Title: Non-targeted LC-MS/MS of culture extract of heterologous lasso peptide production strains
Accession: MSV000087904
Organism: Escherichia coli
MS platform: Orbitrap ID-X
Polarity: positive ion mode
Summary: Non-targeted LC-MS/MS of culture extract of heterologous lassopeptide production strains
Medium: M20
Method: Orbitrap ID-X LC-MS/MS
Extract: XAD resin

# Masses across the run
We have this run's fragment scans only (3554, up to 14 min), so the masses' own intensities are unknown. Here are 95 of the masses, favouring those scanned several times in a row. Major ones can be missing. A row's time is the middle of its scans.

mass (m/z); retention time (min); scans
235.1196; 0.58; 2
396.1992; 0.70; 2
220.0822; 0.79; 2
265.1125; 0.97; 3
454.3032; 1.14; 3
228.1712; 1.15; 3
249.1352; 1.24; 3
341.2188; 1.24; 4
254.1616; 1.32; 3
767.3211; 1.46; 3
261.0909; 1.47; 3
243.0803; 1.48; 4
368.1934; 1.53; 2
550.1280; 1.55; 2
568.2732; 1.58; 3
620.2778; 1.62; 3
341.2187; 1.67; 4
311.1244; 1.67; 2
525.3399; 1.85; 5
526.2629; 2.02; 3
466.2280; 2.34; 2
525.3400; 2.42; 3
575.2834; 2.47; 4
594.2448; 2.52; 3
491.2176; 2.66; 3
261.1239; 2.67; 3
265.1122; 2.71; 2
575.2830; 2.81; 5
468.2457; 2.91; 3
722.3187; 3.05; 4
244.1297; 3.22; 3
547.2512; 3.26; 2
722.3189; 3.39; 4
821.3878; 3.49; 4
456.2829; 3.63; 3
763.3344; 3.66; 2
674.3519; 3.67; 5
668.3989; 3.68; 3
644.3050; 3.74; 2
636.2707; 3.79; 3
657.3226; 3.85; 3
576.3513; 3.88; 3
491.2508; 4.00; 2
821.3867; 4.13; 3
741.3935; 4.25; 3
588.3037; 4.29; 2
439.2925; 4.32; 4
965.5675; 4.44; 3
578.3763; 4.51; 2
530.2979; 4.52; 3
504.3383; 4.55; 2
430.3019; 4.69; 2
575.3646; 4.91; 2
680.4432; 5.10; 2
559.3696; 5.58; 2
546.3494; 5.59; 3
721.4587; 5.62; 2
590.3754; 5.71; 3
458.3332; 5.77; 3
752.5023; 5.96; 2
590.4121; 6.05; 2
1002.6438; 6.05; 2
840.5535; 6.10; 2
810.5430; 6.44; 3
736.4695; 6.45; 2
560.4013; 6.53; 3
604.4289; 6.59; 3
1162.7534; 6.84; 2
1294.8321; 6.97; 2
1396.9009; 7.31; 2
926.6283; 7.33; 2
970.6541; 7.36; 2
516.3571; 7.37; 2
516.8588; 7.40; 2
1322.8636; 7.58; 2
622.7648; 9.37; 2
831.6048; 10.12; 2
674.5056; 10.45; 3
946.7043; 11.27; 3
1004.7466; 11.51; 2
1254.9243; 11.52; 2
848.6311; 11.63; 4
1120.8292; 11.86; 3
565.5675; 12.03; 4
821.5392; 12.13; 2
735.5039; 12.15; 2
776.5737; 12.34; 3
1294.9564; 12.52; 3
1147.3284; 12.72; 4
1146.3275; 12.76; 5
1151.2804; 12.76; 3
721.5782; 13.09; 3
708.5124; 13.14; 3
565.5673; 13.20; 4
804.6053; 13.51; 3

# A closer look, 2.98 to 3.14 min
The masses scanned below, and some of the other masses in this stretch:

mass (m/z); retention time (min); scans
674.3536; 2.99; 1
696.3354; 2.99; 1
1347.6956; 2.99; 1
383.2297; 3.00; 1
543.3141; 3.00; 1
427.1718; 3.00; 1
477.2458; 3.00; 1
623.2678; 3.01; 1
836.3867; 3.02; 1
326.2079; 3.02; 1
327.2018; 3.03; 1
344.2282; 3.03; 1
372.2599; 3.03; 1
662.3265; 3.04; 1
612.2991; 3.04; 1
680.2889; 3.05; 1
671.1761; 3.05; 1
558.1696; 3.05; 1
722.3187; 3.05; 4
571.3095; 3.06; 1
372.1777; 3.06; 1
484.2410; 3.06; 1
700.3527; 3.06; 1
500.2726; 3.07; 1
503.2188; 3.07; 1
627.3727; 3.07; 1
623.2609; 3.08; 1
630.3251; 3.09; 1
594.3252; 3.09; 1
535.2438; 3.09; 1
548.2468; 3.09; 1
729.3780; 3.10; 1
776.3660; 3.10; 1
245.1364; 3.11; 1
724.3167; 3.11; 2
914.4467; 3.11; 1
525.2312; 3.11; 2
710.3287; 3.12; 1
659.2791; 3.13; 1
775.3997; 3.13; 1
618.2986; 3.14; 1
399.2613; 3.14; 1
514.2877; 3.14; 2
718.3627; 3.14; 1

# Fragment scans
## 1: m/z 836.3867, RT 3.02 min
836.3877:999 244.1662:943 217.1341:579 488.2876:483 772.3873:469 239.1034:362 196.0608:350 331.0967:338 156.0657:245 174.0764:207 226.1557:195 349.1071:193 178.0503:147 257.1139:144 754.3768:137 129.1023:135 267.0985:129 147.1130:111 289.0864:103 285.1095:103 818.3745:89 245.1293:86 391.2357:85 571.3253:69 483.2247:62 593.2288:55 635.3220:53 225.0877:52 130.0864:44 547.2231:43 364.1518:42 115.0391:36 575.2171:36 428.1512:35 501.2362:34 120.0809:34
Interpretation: Fragments with one fitting formula: 174.0764 C7H12NO4+, 156.0657 C7H10NO3+, 147.1130 C6H15N2O2+, 129.1023 C6H13N2O+.

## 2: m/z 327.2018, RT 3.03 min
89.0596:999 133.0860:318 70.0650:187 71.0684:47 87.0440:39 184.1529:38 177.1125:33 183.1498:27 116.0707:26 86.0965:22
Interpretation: Fragments with one fitting formula: 89.0596 C4H9O2+, 70.0650 C4H8N+. Commonly read as 89.0596 (polyethylene glycol unit), 70.0650 (proline immonium), though other structures fit.

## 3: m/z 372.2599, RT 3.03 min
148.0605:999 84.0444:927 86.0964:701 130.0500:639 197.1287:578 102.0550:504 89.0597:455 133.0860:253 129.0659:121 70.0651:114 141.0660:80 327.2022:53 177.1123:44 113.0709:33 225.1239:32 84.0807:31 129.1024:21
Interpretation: The ion is C16H38NO8+. (p = 0.97). Likely class: Organooxygen compounds. A better scan would help confirm this.
Peaks:
  89.0597 C4H9O2+
  177.1123 C8H17O4+
  327.2022 C14H31O8+ loss of C2H7N

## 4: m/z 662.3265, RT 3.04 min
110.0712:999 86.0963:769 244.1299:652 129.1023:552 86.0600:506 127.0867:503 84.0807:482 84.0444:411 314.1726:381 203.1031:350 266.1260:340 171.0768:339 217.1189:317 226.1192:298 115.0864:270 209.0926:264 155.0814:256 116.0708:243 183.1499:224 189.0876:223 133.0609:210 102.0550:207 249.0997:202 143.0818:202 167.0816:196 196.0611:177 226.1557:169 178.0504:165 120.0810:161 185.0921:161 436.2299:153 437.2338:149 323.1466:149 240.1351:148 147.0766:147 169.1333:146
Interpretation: Likely formula C29H43N9O9 ([M+H]+, ion C29H44N9O9+). A better scan would help confirm this. (p = 0.77).
Peaks:
  84.0444 C4H6NO+
  84.0807 C5H10N+
  86.0600 C4H8NO+
  86.0963 C5H12N+
  102.0550 C4H8NO2+
  110.0712 C5H8N3+
  115.0864 C5H11N2O+
  116.0708 C5H10NO2+
  120.0810 C8H10N+
  127.0867 C6H11N2O+
  129.1023 C6H13N2O+
  133.0609 C4H9N2O3+
  143.0818 C6H11N2O2+
  147.0766 C5H11N2O3+
  155.0814 C7H11N2O2+
  167.0816 C8H11N2O2+
  169.1333 C9H17N2O+
  171.0768 C7H11N2O3+
  178.0504 C9H8NO3+
  183.1499 C10H19N2O+
  185.0921 C8H13N2O3+
  209.0926 C10H13N2O3+
  226.1192 C10H16N3O3+
  226.1557 C11H20N3O2+
  240.1351 C11H18N3O3+
  249.0997 C13H15NO4+•
  266.1260 C13H18N2O4+•
  314.1726 C15H20N7O+
  323.1466 C13H19N6O4+

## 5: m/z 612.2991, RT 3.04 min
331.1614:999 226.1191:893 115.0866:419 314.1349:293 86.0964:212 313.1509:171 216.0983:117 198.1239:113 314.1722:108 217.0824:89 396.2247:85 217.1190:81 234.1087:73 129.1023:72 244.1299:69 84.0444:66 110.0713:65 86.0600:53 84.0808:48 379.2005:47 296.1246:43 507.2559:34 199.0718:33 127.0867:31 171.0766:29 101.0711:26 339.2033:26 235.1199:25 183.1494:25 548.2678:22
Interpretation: Tentative composition C26H42N7O10+. Another ion of the same compound would help confirm this. (p = 0.80).
Peaks:
  84.0444 C4H6NO+
  84.0808 C5H10N+
  86.0600 C4H8NO+
  86.0964 C5H12N+
  110.0713 C5H8N3+
  115.0866 C5H11N2O+
  129.1023 C6H13N2O+
  198.1239 C9H16N3O2+
  216.0983 C8H14N3O4+
  217.0824 C8H13N2O5+
  226.1191 C10H16N3O3+
  234.1087 C8H16N3O5+
  313.1509 C13H21N4O5+
  314.1349 C13H20N3O6+
  331.1614 C13H23N4O6+
  379.2005 C23H27N2O3+
  396.2247 C18H30N5O5+

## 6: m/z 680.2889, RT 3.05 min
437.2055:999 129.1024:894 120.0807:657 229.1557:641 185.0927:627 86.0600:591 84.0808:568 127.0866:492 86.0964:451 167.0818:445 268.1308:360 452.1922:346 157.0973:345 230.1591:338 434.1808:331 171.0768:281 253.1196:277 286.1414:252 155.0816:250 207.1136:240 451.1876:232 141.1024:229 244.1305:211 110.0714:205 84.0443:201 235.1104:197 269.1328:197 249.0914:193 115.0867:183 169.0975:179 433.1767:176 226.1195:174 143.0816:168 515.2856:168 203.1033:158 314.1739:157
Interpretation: Tentative composition C32H43N5NaO10+. Another ion of the same compound would help confirm this. (p = 0.56).
Peaks:
  84.0443 C4H6NO+
  84.0808 C5H10N+
  86.0600 C4H8NO+
  86.0964 C5H12N+
  110.0714 C5H8N3+
  115.0867 C5H11N2O+
  120.0807 C8H10N+
  127.0866 C6H11N2O+
  129.1024 C6H13N2O+
  141.1024 C7H13N2O+
  143.0816 C6H11N2O2+
  155.0816 C7H11N2O2+
  157.0973 C7H13N2O2+
  167.0818 C8H11N2O2+
  169.0975 C8H13N2O2+
  171.0768 C7H11N2O3+
  185.0927 C8H13N2O3+
  203.1033 C8H15N2O4+
  230.1591 C7H21N5NaO2+
  244.1305 C13H19NNaO2+
  249.0914 C17H13O2+
  253.1196 C15H18NaO2+
  268.1308 C15H19NNaO2+
  269.1328 C21H17+
  286.1414 C15H21NNaO3+
  433.1767 C25H25N2O5+
  437.2055 C23H30N2NaO5+

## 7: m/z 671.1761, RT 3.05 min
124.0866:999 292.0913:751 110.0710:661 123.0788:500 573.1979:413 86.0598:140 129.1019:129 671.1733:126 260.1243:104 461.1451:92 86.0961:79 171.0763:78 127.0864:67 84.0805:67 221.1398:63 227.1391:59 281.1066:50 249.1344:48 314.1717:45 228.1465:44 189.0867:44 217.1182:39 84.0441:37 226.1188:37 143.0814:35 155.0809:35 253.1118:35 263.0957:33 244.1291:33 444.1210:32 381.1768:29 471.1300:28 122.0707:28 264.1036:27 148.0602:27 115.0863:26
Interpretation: Precursor loses H3PO4 to 573.1979. Fragments with one fitting formula: 171.0763 C7H11N2O3+, 129.1019 C6H13N2O+, 127.0864 C6H11N2O+, 124.0866 C6H10N3+, 110.0710 C5H8N3+, 86.0961 C5H12N+, 86.0598 C4H8NO+, 84.0805 C5H10N+. Commonly read as 110.0710 (histidine immonium), though other structures fit.

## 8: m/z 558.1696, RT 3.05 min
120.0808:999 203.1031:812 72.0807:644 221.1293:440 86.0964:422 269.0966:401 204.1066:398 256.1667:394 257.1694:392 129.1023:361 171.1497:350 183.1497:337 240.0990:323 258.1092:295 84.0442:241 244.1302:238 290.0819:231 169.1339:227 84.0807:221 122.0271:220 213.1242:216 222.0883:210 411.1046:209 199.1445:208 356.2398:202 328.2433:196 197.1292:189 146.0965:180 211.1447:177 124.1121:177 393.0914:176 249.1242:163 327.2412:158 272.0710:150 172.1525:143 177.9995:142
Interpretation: Likely formula C22H31N5O8S2 ([M+H]+, ion C22H32N5O8S2+). A better scan would help confirm this. (p = 0.73).
Peaks:
  72.0807 C4H10N+
  84.0442 C4H6NO+
  84.0807 C5H10N+
  86.0964 C5H12N+
  120.0808 C8H10N+
  122.0271 C3H8NO2S+
  124.1121 C8H14N+
  129.1023 C6H13N2O+
  146.0965 C10H12N+
  169.1339 C9H17N2O+
  171.1497 C9H19N2O+
  183.1497 C10H19N2O+
  197.1292 C10H17N2O2+
  199.1445 C10H19N2O2+
  203.1031 C8H15N2O4+
  211.1447 C11H19N2O2+
  213.1242 C10H17N2O3+
  221.1293 C12H17N2O2+
  222.0883 C10H12N3O3+
  244.1302 C10H18N3O4+
  249.1242 C13H17N2O3+
  290.0819 C18H12NO3+
  327.2412 C19H29N5+•
  411.1046 C18H23N2O5S2+

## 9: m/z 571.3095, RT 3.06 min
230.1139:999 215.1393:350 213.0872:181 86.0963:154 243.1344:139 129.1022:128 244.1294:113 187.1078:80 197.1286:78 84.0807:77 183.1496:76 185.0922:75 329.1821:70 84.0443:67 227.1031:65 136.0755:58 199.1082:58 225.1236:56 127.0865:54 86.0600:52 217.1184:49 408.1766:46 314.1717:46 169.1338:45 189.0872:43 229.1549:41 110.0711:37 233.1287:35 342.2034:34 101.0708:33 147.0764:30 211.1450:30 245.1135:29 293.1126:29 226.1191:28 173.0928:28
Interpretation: [M+H]+ of C25H42N6O9; a weak lead is CCC(C)C(NC(=O)C(N)CCC(=O)O)C(=O)NC(C(=O)N1CCCC1C(=O)NC(CC(N)=O)C(=O)O)C(C)C or something close to it. (p = 0.52).
Possible structures for C25H42N6O9 [M+H]+ (probability):
  CCC(C)C(NC(=O)C(N)CCC(=O)O)C(=O)NC(C(=O)N1CCCC1C(=O)NC(CC(N)=O)C(=O)O)C(C)C 0.28
  none of these 0.72
Peaks:
  84.0443 C4H6NO+
  84.0807 C5H10N+
  86.0600 C4H8NO+
  86.0963 C5H12N+
  127.0865 C6H11N2O+
  129.1022 C6H13N2O+
  136.0755 C8H10NO+
  169.1338 C9H17N2O+
  183.1496 C10H19N2O+
  185.0922 C8H13N2O3+
  187.1078 C8H15N2O3+
  189.0872 C7H13N2O4+
  197.1286 C10H17N2O2+
  199.1082 C9H15N2O3+
  213.0872 C9H13N2O4+
  215.1393 C10H19N2O3+
  217.1184 C9H17N2O4+
  225.1236 C11H17N2O3+
  227.1031 C10H15N2O4+
  229.1549 C11H21N2O3+
  230.1139 C9H16N3O4+
  243.1344 C11H19N2O4+
  244.1294 C10H18N3O4+
  314.1717 C14H24N3O5+
  329.1821 C14H25N4O5+
  408.1766 C19H26N3O7+

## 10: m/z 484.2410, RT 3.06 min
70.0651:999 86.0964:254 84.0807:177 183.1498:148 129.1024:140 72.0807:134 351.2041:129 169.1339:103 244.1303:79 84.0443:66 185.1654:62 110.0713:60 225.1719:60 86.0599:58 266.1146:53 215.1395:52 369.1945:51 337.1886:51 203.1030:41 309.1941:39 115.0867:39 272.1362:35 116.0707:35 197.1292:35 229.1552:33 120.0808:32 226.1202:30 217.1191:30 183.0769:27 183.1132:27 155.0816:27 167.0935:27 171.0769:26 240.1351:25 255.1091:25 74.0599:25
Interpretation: Likely formula C21H33N5O8 ([M+H]+, ion C21H34N5O8+). (p = 0.83). Likely class: Polypeptides.
Peaks:
  70.0651 C4H8N+
  72.0807 C4H10N+
  84.0443 C4H6NO+
  84.0807 C5H10N+
  86.0599 C4H8NO+
  86.0964 C5H12N+
  110.0713 C5H8N3+
  129.1024 C6H13N2O+
  169.1339 C9H17N2O+
  183.1498 C10H19N2O+
  185.1654 C10H21N2O+
  203.1030 C8H15N2O4+
  215.1395 C10H19N2O3+
  225.1719 C11H21N4O+
  266.1146 C12H16N3O4+

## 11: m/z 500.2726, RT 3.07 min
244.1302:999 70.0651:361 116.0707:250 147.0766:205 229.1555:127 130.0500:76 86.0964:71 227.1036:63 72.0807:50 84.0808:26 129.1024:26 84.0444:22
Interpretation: Tentative composition C22H38N5O8+. Another ion of the same compound would help confirm this. (p = 0.76).
Peaks:
  70.0651 C4H8N+
  72.0807 C4H10N+
  86.0964 C5H12N+
  116.0707 C5H10NO2+
  130.0500 C5H8NO3+
  147.0766 C5H11N2O3+
  227.1036 C10H15N2O4+
  229.1555 C11H21N2O3+
  244.1302 C10H18N3O4+

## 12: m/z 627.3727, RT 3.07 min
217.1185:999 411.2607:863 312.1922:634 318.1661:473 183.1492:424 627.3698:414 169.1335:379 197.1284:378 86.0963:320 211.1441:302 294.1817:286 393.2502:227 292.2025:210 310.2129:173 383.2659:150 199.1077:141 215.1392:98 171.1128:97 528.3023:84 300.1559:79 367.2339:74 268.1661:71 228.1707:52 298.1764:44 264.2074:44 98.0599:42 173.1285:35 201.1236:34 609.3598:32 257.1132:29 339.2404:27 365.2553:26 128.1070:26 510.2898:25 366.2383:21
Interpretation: [M+H]+ of C29H50N6O9; a weak lead is CCC(C)C(NC(=O)C1CCCN1C(=O)C(N)C(C)C)C(=O)NC(C(=O)N1CCCC1C(=O)NC(C(=O)O)C(C)O)C(C)O or something close to it. (p = 0.52).
Possible structures for C29H50N6O9 [M+H]+ (probability):
  CCC(C)C(NC(=O)C1CCCN1C(=O)C(N)C(C)C)C(=O)NC(C(=O)N1CCCC1C(=O)NC(C(=O)O)C(C)O)C(C)O 0.26
  CC(C)CC(NC(=O)C1CCCN1C(=O)C(N)C(C)C)C(=O)NC(C(=O)N1CCCC1C(=O)NC(C(=O)O)C(C)O)C(C)O (in silico) 0.06
  none of these 0.68
Peaks:
  86.0963 C5H12N+
  98.0599 C5H8NO+
  169.1335 C9H17N2O+
  171.1128 C8H15N2O2+
  183.1492 C10H19N2O+
  197.1284 C10H17N2O2+
  199.1077 C9H15N2O3+
  211.1441 C11H19N2O2+
  215.1392 C10H19N2O3+
  217.1185 C9H17N2O4+
  228.1707 C11H22N3O2+
  264.2074 C15H26N3O+
  268.1661 C13H22N3O3+
  292.2025 C16H26N3O2+
  294.1817 C15H24N3O3+
  298.1764 C14H24N3O4+
  300.1559 C13H22N3O5+
  310.2129 C16H28N3O3+
  312.1922 C15H26N3O4+
  318.1661 C13H24N3O6+
  383.2659 C19H35N4O4+
  393.2502 C20H33N4O4+
  411.2607 C20H35N4O5+
  528.3023 C24H42N5O8+ loss of C5H9NO
  627.3698 C29H51N6O9+ (precursor)

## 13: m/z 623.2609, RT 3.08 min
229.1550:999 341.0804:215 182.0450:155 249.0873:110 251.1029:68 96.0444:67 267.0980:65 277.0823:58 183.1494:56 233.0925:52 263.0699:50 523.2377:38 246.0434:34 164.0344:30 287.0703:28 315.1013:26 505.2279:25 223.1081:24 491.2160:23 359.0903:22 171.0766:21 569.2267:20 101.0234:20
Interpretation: Fragments with one fitting formula: 96.0444 C5H6NO+. Candidate ion formulas, none certain: C33H39N2O10+, score 0.13.

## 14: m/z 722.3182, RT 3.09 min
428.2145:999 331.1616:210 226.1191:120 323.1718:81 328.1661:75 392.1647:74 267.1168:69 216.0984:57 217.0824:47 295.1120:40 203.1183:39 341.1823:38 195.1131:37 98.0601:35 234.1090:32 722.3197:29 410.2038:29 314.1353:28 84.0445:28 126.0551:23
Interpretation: Tentative composition C32H48N7O10S+. (p = 0.67).
Possible structures for C32H47N7O10S [M+H]+ (probability):
  CS(=O)CCC(N)C(=O)NC(Cc1ccccc1)C(=O)N1CCCC1C(=O)N1CCCC1C(=O)NC(CCC(N)=O)C(=O)NC(CO)C(=O)O (in silico) 0.10
  none of these 0.90
Peaks:
  226.1191 C10H16N3O3+
  323.1718 C15H23N4O4+
  331.1616 C13H23N4O6+
  428.2145 C18H30N5O7+
  722.3197 C32H48N7O10S+ (precursor)

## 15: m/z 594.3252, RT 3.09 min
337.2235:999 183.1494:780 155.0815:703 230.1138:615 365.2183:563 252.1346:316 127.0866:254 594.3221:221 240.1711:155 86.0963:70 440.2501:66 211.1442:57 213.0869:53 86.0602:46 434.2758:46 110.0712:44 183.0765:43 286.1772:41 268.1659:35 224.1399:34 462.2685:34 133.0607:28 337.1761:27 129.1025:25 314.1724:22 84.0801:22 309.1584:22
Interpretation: [M+H]+ of C27H43N7O8; a weak lead is CCC(C)C(NC(=O)C1CCCN1C(=O)CNC(=O)C1CCCN1)C(=O)N1CCCC1C(=O)NC(CC(N)=O)C(=O)O or something close to it. (p = 0.52).
Possible structures for C27H43N7O8 [M+H]+ (probability):
  CCC(C)C(NC(=O)C1CCCN1C(=O)CNC(=O)C1CCCN1)C(=O)N1CCCC1C(=O)NC(CC(N)=O)C(=O)O 0.40
  CC(C)CC(NC(=O)C1CCCN1C(=O)CNC(=O)C1CCCN1)C(=O)N1CCCC1C(=O)NC(CC(N)=O)C(=O)O (in silico) 0.04
  none of these 0.56
Peaks:
  86.0602 C4H8NO+
  86.0963 C5H12N+
  110.0712 C5H8N3+
  127.0866 C6H11N2O+
  155.0815 C7H11N2O2+
  183.0765 C8H11N2O3+
  183.1494 C10H19N2O+
  211.1442 C11H19N2O2+
  213.0869 C9H13N2O4+
  230.1138 C9H16N3O4+
  240.1711 C12H22N3O2+
  252.1346 C12H18N3O3+
  440.2501 C20H34N5O6+
  594.3221 C27H44N7O8+ (precursor)

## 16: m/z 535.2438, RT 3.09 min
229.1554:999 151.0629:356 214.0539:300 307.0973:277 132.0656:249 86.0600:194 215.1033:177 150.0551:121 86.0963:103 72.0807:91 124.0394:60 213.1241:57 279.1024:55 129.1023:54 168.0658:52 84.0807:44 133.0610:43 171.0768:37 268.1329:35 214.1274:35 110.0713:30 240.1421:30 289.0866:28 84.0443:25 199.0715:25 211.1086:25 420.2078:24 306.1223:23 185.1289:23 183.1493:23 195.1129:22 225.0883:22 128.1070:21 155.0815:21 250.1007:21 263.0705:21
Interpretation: Fragments with one fitting formula: 168.0658 C8H10NO3+, 132.0656 C5H10NO3+, 129.1023 C6H13N2O+, 124.0394 C6H6NO2+, 86.0963 C5H12N+, 86.0600 C4H8NO+, 72.0807 C4H10N+.

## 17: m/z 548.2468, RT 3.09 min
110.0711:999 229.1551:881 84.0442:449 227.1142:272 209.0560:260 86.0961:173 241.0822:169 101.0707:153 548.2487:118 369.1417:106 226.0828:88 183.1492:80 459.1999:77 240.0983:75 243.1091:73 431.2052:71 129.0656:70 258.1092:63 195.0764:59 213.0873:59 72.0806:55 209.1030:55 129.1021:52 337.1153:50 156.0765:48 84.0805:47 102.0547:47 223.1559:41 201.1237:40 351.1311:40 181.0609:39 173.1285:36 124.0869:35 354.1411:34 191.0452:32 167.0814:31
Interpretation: Likely formula C24H33N7O8 ([M+H]+, ion C24H34N7O8+). (p = 0.91). Likely class: Polypeptides. A better scan would help confirm this.
Peaks:
  72.0806 C4H10N+
  84.0442 C4H6NO+
  84.0805 C5H10N+
  86.0961 C5H12N+
  101.0707 C4H9N2O+
  102.0547 C4H8NO2+
  110.0711 C5H8N3+
  129.0656 C5H9N2O2+
  129.1021 C6H13N2O+
  156.0765 C6H10N3O2+
  183.1492 C10H19N2O+
  195.0764 C9H11N2O3+
  201.1237 C9H17N2O3+
  209.0560 C9H9N2O4+
  213.0873 C9H13N2O4+
  223.1559 C11H19N4O+
  227.1142 C9H15N4O3+
  229.1551 C11H21N2O3+
  240.0983 C10H14N3O4+
  241.0822 C10H13N2O5+
  243.1091 C9H15N4O4+
  337.1153 C14H17N4O6+
  369.1417 C15H21N4O7+
  459.1999 C21H27N6O6+ loss of C3H7NO2
  548.2487 C24H34N7O8+ (precursor)

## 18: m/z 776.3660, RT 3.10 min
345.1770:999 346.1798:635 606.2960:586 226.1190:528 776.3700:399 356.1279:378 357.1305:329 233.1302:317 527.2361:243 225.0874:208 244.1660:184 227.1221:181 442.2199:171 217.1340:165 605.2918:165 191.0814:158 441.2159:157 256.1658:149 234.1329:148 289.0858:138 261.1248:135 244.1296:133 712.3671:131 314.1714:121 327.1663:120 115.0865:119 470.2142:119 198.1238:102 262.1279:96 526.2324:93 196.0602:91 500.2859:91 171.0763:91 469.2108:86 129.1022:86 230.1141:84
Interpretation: Fragments with one fitting formula: 171.0763 C7H11N2O3+, 129.1022 C6H13N2O+, 115.0865 C5H11N2O+.

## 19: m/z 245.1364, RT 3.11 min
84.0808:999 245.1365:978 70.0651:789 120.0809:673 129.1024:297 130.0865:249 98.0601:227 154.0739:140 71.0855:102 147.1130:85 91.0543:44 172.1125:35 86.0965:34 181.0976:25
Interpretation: Fragments with one fitting formula: 129.1024 C6H13N2O+, 120.0809 C8H10N+, 98.0601 C5H8NO+, 84.0808 C5H10N+, 71.0855 C5H11+, 70.0651 C4H8N+. Commonly read as 120.0809 (phenylalanine immonium), 84.0808 (lysine or pipecolate immonium), 70.0651 (proline immonium), though other structures fit. Candidate ion formulas, none certain: C8H17N6O3+, score 0.12.

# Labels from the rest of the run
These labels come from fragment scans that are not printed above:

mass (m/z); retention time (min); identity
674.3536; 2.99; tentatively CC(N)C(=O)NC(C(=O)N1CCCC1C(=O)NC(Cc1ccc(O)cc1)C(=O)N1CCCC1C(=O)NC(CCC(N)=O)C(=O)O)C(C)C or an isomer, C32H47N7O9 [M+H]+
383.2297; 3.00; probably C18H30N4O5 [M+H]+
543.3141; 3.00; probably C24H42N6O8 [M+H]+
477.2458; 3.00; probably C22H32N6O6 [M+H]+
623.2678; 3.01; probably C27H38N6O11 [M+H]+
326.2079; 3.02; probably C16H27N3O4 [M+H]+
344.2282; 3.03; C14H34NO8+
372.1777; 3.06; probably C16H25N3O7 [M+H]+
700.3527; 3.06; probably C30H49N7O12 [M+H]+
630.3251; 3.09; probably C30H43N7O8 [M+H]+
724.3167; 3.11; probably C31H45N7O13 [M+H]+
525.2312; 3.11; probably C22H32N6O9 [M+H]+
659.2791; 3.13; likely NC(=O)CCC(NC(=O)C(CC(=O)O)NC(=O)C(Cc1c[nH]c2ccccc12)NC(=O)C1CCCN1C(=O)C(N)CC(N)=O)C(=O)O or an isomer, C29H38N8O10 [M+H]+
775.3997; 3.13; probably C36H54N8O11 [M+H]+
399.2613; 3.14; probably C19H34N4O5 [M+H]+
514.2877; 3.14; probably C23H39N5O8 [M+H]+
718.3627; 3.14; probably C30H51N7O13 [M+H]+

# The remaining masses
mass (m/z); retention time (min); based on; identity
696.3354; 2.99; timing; probably [M+Na]+ of the molecule that gives 674.3536 (C32H47N7O9)
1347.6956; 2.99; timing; probably [2M+H]+ of the molecule that gives 674.3536 (C32H47N7O9)
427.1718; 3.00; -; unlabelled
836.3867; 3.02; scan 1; unlabelled
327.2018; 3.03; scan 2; unlabelled
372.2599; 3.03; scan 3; probably C16H38NO8+
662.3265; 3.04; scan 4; probably C29H43N9O9 [M+H]+
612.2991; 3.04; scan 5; tentatively C26H42N7O10+
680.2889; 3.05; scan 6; tentatively C32H43N5NaO10+
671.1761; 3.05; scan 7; unlabelled
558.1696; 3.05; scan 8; probably C22H31N5O8S2 [M+H]+
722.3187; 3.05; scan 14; tentatively C32H48N7O10S+
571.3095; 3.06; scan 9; tentatively CCC(C)C(NC(=O)C(N)CCC(=O)O)C(=O)NC(C(=O)N1CCCC1C(=O)NC(CC(N)=O)C(=O)O)C(C)C or an isomer, C25H42N6O9 [M+H]+
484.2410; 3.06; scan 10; probably C21H33N5O8 [M+H]+
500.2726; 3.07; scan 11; tentatively C22H38N5O8+
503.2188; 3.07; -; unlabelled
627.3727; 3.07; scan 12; tentatively CCC(C)C(NC(=O)C1CCCN1C(=O)C(N)C(C)C)C(=O)NC(C(=O)N1CCCC1C(=O)NC(C(=O)O)C(C)O)C(C)O or an isomer, C29H50N6O9 [M+H]+
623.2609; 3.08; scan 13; unlabelled
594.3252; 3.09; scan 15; tentatively CCC(C)C(NC(=O)C1CCCN1C(=O)CNC(=O)C1CCCN1)C(=O)N1CCCC1C(=O)NC(CC(N)=O)C(=O)O or an isomer, C27H43N7O8 [M+H]+
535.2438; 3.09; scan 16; unlabelled
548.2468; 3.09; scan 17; probably C24H33N7O8 [M+H]+
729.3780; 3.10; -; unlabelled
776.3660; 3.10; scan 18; unlabelled
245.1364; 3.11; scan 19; unlabelled
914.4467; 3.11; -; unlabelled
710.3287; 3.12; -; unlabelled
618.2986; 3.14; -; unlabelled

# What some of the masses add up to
- At 2.99 min, 3 masses probably come from one molecule, tentatively CC(N)C(=O)NC(C(=O)N1CCCC1C(=O)NC(Cc1ccc(O)cc1)C(=O)N1CCCC1C(=O)NC(CCC(N)=O)C(=O)O)C(C)C or an isomer (C32H47N7O9): 674.3536 [M+H]+, 696.3354 [M+Na]+ and 1347.6956 [2M+H]+.